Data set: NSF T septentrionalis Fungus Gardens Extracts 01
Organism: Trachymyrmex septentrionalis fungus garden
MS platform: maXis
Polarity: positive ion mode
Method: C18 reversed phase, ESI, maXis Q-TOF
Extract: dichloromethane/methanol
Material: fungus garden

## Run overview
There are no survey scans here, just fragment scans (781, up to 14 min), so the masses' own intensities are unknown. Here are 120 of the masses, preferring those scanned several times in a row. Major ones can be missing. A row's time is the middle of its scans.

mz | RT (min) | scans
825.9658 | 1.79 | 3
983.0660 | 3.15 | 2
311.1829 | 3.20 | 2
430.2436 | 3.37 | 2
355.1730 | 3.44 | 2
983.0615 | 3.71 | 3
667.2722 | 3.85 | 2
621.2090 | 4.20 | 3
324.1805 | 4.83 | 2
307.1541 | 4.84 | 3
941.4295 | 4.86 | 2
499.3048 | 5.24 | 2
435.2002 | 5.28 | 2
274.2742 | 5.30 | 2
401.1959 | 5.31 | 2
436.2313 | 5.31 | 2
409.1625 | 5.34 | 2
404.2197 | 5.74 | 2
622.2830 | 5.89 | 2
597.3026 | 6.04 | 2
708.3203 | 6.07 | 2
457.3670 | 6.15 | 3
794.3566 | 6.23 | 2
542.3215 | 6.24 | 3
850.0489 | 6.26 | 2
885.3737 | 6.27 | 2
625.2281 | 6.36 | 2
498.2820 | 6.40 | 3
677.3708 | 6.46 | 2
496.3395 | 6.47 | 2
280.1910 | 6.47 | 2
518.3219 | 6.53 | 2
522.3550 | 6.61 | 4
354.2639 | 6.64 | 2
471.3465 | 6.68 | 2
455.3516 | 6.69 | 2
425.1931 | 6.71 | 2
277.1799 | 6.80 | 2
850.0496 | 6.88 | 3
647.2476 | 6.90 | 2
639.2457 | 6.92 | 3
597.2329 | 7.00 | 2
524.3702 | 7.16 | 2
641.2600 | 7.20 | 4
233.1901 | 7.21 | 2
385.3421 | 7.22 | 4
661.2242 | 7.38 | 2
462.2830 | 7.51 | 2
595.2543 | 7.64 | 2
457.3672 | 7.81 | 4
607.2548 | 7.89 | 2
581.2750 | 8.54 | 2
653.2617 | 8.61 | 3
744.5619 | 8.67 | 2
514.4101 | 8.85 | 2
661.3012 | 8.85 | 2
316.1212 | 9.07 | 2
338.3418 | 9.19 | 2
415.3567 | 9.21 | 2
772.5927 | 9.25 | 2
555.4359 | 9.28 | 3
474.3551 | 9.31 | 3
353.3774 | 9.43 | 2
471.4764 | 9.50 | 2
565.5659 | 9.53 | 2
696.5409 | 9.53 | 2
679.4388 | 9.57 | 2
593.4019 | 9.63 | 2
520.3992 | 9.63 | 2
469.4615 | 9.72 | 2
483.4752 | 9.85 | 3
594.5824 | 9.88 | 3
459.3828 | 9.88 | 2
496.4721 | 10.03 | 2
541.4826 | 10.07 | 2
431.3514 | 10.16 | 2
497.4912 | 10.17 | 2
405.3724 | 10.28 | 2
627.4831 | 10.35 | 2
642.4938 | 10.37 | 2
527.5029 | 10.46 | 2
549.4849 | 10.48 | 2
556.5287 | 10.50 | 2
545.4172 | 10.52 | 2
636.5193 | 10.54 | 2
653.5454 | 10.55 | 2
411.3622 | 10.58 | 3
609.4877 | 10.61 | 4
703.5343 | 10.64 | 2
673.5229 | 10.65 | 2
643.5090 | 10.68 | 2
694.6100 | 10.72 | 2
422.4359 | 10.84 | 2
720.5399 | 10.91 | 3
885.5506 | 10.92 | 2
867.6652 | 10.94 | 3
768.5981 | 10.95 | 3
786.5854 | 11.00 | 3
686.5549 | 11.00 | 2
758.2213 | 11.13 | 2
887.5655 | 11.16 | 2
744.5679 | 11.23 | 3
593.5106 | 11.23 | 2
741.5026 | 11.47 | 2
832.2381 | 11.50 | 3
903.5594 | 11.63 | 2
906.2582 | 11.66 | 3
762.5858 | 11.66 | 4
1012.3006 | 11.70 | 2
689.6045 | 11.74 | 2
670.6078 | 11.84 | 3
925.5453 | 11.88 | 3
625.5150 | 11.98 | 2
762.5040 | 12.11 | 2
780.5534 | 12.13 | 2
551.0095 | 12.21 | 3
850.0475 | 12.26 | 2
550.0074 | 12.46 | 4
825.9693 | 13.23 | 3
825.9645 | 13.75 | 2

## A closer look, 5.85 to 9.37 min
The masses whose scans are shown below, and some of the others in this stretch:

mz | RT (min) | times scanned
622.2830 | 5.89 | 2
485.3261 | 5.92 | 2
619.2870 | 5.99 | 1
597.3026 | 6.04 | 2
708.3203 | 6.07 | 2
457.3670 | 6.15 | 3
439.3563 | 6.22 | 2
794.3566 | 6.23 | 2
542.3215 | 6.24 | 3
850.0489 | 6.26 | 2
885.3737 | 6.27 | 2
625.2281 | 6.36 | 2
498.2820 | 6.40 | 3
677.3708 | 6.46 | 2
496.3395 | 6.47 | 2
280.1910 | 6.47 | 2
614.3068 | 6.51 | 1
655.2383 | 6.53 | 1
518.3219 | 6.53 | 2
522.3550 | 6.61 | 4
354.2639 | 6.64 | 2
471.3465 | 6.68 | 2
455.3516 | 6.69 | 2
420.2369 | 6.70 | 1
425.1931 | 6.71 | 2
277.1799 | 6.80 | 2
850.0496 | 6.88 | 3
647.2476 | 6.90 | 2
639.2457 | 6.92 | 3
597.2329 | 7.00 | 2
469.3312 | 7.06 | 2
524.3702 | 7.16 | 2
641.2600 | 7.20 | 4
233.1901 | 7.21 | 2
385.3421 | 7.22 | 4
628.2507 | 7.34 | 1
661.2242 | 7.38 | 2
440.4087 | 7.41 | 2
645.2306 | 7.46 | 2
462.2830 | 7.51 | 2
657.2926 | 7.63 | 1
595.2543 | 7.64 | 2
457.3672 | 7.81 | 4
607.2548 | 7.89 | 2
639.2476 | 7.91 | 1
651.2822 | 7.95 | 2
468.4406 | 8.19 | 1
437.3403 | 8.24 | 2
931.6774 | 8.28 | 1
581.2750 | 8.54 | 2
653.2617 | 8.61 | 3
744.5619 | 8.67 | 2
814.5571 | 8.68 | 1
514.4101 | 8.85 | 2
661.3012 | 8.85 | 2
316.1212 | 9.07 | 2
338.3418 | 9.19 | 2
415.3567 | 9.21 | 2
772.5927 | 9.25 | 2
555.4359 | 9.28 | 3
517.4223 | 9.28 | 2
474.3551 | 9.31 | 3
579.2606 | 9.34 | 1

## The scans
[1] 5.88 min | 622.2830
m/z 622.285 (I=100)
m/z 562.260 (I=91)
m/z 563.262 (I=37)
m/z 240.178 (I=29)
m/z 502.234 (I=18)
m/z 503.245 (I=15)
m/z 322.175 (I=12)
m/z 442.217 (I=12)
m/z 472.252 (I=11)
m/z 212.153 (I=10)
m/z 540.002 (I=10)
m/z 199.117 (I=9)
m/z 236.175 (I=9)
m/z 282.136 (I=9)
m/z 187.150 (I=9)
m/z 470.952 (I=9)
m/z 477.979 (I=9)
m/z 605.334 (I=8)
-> Tentative composition C29H45NNaO12+. A better scan would help confirm this. (p = 0.71).
Fragment ions:
622.285 = precursor
562.260 = C27H41NNaO10+ (loss of C2H4O2)
503.245 = C22H40NaO11+

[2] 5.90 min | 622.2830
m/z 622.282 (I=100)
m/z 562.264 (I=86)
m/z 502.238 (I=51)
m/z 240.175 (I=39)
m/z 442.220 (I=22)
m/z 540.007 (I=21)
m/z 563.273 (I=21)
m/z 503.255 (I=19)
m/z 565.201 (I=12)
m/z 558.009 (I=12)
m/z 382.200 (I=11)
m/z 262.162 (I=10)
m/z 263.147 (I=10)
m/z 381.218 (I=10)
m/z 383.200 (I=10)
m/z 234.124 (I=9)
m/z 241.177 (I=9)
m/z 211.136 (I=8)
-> Tentative composition C29H45NNaO12+. (p = 0.60).
Fragment ions:
622.282 = precursor
563.273 = C29H41NO10+•
442.220 = C23H33NNaO6+
382.200 = C21H29NNaO4+
240.175 = C17H22N+
234.124 = C15H17NNa+

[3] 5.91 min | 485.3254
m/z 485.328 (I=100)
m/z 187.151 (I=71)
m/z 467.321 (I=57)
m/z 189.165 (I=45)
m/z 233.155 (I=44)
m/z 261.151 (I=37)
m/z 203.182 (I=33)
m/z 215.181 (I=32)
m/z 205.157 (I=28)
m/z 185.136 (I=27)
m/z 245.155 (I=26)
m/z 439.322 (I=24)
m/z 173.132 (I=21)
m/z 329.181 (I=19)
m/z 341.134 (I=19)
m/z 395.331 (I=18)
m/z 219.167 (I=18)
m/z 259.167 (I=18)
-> Composition C30H45O5+; not identified further.

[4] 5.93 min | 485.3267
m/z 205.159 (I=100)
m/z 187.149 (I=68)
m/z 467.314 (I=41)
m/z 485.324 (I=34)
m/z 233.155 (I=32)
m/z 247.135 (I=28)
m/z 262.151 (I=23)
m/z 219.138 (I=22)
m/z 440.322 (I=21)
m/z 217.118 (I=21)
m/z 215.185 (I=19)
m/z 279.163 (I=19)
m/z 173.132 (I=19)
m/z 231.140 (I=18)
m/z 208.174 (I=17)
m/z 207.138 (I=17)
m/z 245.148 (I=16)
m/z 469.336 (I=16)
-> Composition C30H45O5+; not identified further.

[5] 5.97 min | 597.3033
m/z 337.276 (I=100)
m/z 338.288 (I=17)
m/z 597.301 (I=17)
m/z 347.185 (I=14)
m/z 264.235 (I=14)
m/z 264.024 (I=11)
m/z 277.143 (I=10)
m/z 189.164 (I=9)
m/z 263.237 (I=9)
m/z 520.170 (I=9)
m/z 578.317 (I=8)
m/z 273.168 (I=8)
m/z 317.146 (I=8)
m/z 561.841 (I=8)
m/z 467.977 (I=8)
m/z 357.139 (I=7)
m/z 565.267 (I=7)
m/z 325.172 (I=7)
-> Tentative composition C27H50O12P+.

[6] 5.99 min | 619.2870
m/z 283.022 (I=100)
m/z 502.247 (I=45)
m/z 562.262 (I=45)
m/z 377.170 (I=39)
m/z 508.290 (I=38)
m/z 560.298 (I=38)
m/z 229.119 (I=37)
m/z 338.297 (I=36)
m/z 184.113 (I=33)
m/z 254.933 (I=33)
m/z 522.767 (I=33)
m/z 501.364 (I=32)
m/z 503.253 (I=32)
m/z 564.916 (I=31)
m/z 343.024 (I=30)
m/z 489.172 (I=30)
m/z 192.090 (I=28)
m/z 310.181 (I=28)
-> Tentative composition C27H49NaO12P+. A better scan would help confirm this.

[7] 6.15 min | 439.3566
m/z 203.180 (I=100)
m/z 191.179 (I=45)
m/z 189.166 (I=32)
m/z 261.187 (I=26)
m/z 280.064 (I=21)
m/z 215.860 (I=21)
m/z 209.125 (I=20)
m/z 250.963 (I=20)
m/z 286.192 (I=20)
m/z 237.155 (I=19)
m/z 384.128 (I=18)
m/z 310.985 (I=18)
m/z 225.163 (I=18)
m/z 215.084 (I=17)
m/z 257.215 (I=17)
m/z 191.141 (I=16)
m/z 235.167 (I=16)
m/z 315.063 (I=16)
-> Composition C30H47O2+; not identified further. Some main peaks are unassigned, so the spectrum may be mixed.

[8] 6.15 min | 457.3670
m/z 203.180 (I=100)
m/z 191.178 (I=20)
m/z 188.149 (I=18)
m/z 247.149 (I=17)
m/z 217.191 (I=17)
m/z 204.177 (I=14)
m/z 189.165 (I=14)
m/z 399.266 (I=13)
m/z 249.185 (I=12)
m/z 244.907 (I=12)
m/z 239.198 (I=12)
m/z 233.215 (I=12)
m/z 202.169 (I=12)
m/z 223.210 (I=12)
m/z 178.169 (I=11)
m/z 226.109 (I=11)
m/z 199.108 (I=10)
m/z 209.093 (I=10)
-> Composition C30H49O3+; not identified further. Some main peaks are unassigned, so the spectrum may be mixed.

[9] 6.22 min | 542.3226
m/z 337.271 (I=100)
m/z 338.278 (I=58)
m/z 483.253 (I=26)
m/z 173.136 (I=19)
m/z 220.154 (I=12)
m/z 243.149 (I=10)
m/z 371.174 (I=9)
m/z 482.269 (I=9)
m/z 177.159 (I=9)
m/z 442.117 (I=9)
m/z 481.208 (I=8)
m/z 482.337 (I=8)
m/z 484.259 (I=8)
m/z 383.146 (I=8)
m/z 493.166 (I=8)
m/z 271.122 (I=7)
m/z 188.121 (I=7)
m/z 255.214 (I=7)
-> Likely formula C26H50NO7P ([M+Na]+, ion C26H50NNaO7P+). (p = 0.83). Class: Glycerophospholipids. A better scan would help confirm this.
Fragment ions:
337.271 = C19H38NaO3+
220.154 = C10H22NO4+

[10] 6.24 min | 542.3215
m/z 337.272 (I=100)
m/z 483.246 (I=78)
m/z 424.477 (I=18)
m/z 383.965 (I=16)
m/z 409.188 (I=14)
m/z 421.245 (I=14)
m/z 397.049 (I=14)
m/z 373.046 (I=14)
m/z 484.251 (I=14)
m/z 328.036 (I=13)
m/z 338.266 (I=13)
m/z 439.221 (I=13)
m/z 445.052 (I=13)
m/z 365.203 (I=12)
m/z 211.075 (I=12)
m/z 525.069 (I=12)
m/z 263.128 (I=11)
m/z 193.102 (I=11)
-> A weak lead: LPC 18:2, C26H50NO7P, [M+Na]+. (p = 0.58).
Fragment ions:
483.246 = C23H41NaO7P+ (loss of C3H9N)
439.221 = C21H37NaO6P+
421.245 = C22H39NaO4P+
338.266 = C18H37NNaO3+
263.128 = C15H19O4+
211.075 = C14H11O2+
193.102 = C15H13+

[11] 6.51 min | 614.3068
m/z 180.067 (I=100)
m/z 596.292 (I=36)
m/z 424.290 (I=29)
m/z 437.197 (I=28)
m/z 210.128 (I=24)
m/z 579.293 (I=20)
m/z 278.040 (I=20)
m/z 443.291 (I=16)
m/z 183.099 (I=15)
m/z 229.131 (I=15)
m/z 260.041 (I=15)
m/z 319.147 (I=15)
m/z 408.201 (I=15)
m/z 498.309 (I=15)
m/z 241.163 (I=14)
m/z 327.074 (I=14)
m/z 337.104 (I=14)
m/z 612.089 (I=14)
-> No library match. Ranked ion formulas (unconfirmed): C28H50NNaO10P+, score 0.44.

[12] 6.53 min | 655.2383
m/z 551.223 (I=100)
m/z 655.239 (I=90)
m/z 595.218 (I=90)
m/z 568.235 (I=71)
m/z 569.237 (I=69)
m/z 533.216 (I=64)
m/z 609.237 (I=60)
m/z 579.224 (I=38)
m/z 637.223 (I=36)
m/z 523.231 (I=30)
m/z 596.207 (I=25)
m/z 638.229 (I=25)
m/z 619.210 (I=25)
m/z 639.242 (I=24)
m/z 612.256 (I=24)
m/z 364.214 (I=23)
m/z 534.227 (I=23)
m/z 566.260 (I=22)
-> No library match. Formula: undetermined. Losses from the precursor: C2H4O2 to 595.218, C3H2O3 to 569.237.

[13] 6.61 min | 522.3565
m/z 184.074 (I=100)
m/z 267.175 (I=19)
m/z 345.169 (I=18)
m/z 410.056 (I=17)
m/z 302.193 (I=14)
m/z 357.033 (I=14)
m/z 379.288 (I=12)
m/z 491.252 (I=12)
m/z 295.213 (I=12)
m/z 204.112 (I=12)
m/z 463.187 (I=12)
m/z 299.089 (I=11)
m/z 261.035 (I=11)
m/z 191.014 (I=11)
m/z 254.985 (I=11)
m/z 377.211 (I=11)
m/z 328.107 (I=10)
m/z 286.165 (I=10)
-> Composition C26H53NO7P+; not identified further. A better scan would help confirm this.

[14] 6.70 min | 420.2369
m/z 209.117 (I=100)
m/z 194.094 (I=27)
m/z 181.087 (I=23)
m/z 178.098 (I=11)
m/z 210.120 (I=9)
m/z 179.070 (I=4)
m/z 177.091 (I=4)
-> Level 3: related to the [M+NH4]+ ion of 3-[3-methoxy-4-[1-(3,4,5-trimethoxyphenyl)propan-2-yloxy]phenyl]prop-2-en-1-ol, COc1cc(C=CCO)ccc1OC(C)Cc1cc(OC)c(OC)c(OC)c1, with +CH2 (+14.0157 Da). Likely C23H30O6, observed as [M+NH4]+. Most simply one more CH2 (methylated form or homolog), position undetermined. The scaffold is a hypothesis.
Fragment ions:
209.117 = C12H17O3+
194.094 = C11H14O3+•
181.087 = C10H13O3+
179.070 = C10H11O3+
177.091 = C11H13O2+

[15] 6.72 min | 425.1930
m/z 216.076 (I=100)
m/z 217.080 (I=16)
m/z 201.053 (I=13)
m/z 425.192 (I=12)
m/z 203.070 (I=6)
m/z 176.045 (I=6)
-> Elutes with scan 14, and together they fit one molecule, C23H30O6, as [M+NH4]+ there and [M+Na]+ here. That would make the ion C23H30NaO6+.
Fragment ions:
425.192 = precursor
216.076 = C11H13NaO3+•
203.070 = C12H11O3+
201.053 = C12H9O3+
Structure candidates for C23H30O6 [M+Na]+, most likely first:
C=CCc1cc(OC)c(OC(C)Cc2cc(OC)c(OC)c(OC)c2)c(OC)c1 (48%)
C=CCc1cc(OC)c(OC(C)C(OCC)c2ccc(O)c(OC)c2)c(OC)c1 (9%)
none of these (43%)

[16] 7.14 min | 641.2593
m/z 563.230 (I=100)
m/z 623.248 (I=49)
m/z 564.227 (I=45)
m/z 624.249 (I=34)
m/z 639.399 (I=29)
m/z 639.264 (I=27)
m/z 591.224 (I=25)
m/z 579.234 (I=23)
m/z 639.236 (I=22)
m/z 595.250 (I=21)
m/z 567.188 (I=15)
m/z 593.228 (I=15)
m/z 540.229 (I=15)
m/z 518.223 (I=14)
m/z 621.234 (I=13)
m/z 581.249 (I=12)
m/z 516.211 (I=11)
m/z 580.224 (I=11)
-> Composition C35H37N4O8+; not identified further. (p = 0.91).
Fragment ions:
623.248 = C35H35N4O7+ (loss of H2O)
591.224 = C34H31N4O6+
581.249 = C34H35N3O6+•
579.234 = C34H33N3O6+•
567.188 = C31H27N4O7+ (loss of C4H10O)
564.227 = C34H32N2O6+•
563.230 = C33H31N4O5+ (loss of C2H6O3)
516.211 = C29H30N3O6+

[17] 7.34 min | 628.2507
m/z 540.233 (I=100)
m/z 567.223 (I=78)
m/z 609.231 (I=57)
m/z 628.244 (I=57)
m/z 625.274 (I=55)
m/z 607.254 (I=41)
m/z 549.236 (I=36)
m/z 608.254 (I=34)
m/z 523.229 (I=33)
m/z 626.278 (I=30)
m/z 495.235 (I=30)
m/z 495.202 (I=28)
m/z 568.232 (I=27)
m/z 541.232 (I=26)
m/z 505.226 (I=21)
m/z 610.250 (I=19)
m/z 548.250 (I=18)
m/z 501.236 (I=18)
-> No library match. Formula: undetermined. Losses from the precursor: C2H4O2 to 568.232.

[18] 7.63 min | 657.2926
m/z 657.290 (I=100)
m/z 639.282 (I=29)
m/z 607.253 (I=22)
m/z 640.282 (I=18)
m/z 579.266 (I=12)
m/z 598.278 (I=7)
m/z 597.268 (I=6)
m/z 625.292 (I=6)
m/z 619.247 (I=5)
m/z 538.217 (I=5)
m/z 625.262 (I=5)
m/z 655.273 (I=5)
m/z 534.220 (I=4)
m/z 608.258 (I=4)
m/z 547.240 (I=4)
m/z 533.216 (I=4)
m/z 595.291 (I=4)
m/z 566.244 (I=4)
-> Likely formula C36H40N4O8 ([M+H]+, ion C36H41N4O8+).

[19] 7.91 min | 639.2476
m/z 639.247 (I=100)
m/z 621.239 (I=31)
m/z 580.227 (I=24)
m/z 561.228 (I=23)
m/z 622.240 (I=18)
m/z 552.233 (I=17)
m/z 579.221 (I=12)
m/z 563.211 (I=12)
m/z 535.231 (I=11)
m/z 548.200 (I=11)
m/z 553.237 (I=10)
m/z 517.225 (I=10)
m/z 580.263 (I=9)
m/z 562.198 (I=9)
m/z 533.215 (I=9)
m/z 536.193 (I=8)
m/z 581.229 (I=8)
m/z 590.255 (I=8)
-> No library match. Formula: undetermined. Losses from the precursor: H2O to 621.239.

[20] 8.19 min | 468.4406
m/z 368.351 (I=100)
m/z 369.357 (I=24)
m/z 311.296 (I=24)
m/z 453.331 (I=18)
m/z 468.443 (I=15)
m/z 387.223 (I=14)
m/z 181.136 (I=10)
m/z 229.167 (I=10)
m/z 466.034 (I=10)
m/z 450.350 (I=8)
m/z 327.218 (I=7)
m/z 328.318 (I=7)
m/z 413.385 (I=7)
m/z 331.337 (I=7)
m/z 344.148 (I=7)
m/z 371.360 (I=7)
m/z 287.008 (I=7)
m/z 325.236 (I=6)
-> Composition C29H58NO3+; not identified further. (p = 0.93).
Fragment ions:
468.443 = precursor
368.351 = C23H46NO2+

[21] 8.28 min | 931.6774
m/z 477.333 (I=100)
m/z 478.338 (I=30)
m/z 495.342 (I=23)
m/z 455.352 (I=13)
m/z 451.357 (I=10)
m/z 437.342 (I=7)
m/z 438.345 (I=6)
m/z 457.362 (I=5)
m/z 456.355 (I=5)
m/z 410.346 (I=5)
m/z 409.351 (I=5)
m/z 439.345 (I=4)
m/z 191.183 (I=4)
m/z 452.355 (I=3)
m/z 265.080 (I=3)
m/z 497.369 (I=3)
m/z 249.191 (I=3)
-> Composition C60H92NaO6+; not identified further. Another ion of the same compound would help confirm this. (p = 0.92).
Fragment ions:
495.342 = C30H48NaO4+
477.333 = C30H46NaO3+
455.352 = C30H47O3+
451.357 = C31H47O2+
437.342 = C30H45O2+

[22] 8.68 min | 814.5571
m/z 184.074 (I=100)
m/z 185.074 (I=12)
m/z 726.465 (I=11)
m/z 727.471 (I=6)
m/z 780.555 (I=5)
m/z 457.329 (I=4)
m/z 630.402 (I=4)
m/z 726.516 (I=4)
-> Composition C44H81NO10P+; not identified further. (p = 0.92). Class: Glycerophospholipids.
Fragment ions:
184.074 = C5H15NO4P+

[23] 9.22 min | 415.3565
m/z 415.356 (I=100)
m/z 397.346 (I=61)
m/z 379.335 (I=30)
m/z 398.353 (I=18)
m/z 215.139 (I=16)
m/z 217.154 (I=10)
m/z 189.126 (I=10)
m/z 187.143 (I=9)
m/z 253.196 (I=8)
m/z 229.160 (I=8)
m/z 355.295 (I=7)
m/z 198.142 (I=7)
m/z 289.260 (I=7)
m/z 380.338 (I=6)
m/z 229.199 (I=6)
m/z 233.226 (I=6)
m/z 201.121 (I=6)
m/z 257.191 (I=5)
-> Composition C28H47O2+; not identified further. (p = 0.98).
Fragment ions:
415.356 = precursor
398.353 = C28H46O+•
397.346 = C28H45O+ (loss of H2O)
379.335 = C28H43+ (loss of 2 H2O)
233.226 = C17H29+

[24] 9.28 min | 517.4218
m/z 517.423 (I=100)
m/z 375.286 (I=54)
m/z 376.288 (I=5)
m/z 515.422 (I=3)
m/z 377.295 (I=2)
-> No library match. Formula: undetermined.

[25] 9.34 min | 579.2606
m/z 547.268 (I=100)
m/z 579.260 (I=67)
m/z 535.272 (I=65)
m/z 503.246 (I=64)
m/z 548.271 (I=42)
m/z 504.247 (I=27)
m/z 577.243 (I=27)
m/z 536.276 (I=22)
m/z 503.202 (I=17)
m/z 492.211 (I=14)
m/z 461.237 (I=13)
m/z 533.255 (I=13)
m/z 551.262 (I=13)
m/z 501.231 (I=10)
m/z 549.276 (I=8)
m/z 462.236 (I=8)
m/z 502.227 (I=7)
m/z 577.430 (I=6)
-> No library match. Formula: undetermined. Losses from the precursor: CO2 to 535.272, CH2O2 to 533.255.

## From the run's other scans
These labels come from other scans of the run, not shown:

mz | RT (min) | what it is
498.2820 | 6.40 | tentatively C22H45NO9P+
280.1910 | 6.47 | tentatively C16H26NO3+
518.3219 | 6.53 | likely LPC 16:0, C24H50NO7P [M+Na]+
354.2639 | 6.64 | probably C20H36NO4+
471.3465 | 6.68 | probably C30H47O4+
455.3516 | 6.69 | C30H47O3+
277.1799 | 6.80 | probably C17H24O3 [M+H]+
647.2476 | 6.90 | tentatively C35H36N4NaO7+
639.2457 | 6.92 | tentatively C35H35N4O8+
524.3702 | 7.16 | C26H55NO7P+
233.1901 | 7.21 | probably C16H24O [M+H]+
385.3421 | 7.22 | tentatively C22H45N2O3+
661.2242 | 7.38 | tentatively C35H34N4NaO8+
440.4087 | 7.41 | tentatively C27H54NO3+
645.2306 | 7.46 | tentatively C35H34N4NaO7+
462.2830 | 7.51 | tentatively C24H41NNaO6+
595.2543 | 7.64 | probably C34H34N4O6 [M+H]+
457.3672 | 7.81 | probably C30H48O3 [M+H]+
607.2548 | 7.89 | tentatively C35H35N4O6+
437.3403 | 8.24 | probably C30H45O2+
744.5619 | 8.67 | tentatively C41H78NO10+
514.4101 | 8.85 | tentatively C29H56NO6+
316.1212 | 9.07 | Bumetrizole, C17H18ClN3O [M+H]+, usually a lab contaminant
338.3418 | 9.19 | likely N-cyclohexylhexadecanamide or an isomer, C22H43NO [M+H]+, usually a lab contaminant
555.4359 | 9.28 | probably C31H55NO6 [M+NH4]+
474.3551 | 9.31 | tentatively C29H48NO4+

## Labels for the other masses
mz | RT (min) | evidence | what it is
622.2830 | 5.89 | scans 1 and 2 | tentatively C29H45NNaO12+
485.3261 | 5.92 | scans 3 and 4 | probably C30H45O5+
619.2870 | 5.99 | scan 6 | tentatively C27H49NaO12P+
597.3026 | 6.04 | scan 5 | tentatively C27H50O12P+
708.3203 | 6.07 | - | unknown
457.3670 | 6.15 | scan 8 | probably C30H49O3+ (the spectrum may be mixed)
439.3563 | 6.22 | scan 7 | probably C30H47O2+ (the spectrum may be mixed)
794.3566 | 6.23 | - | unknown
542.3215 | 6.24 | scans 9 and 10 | tentatively LPC 18:2, C26H50NO7P [M+Na]+
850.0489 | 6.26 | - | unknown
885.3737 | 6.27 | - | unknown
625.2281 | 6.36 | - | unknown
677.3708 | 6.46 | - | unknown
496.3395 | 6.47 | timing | probably [M+H]+ of the molecule that gives 518.3219 (likely LPC 16:0)
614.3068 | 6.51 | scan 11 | unknown
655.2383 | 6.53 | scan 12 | unknown
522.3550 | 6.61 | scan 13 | probably C26H53NO7P+
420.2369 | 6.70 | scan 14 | probably C23H30O6 [M+NH4]+
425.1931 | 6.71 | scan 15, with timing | probably [M+Na]+ of the molecule that gives 420.2369 (C23H30O6)
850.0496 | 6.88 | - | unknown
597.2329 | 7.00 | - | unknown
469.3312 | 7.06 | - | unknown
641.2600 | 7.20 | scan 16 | C35H37N4O8+
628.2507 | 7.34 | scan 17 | unknown
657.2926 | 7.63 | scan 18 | probably C36H40N4O8 [M+H]+
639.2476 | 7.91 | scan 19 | unknown
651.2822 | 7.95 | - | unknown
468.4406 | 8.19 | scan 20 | C29H58NO3+
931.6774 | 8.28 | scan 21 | probably C60H92NaO6+
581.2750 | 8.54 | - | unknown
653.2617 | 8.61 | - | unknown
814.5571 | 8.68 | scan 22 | C44H81NO10P+
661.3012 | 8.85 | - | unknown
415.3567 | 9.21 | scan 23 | C28H47O2+
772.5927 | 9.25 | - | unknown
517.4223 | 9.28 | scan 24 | unknown
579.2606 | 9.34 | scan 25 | unknown

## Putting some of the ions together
- At 6.53 min, 2 masses probably come from one molecule, likely LPC 16:0 (C24H50NO7P): 518.3219 [M+Na]+ and 496.3395 [M+H]+.
- At 6.70 min, 2 masses probably come from one molecule, C23H30O6: 420.2369 [M+NH4]+ and 425.1931 [M+Na]+.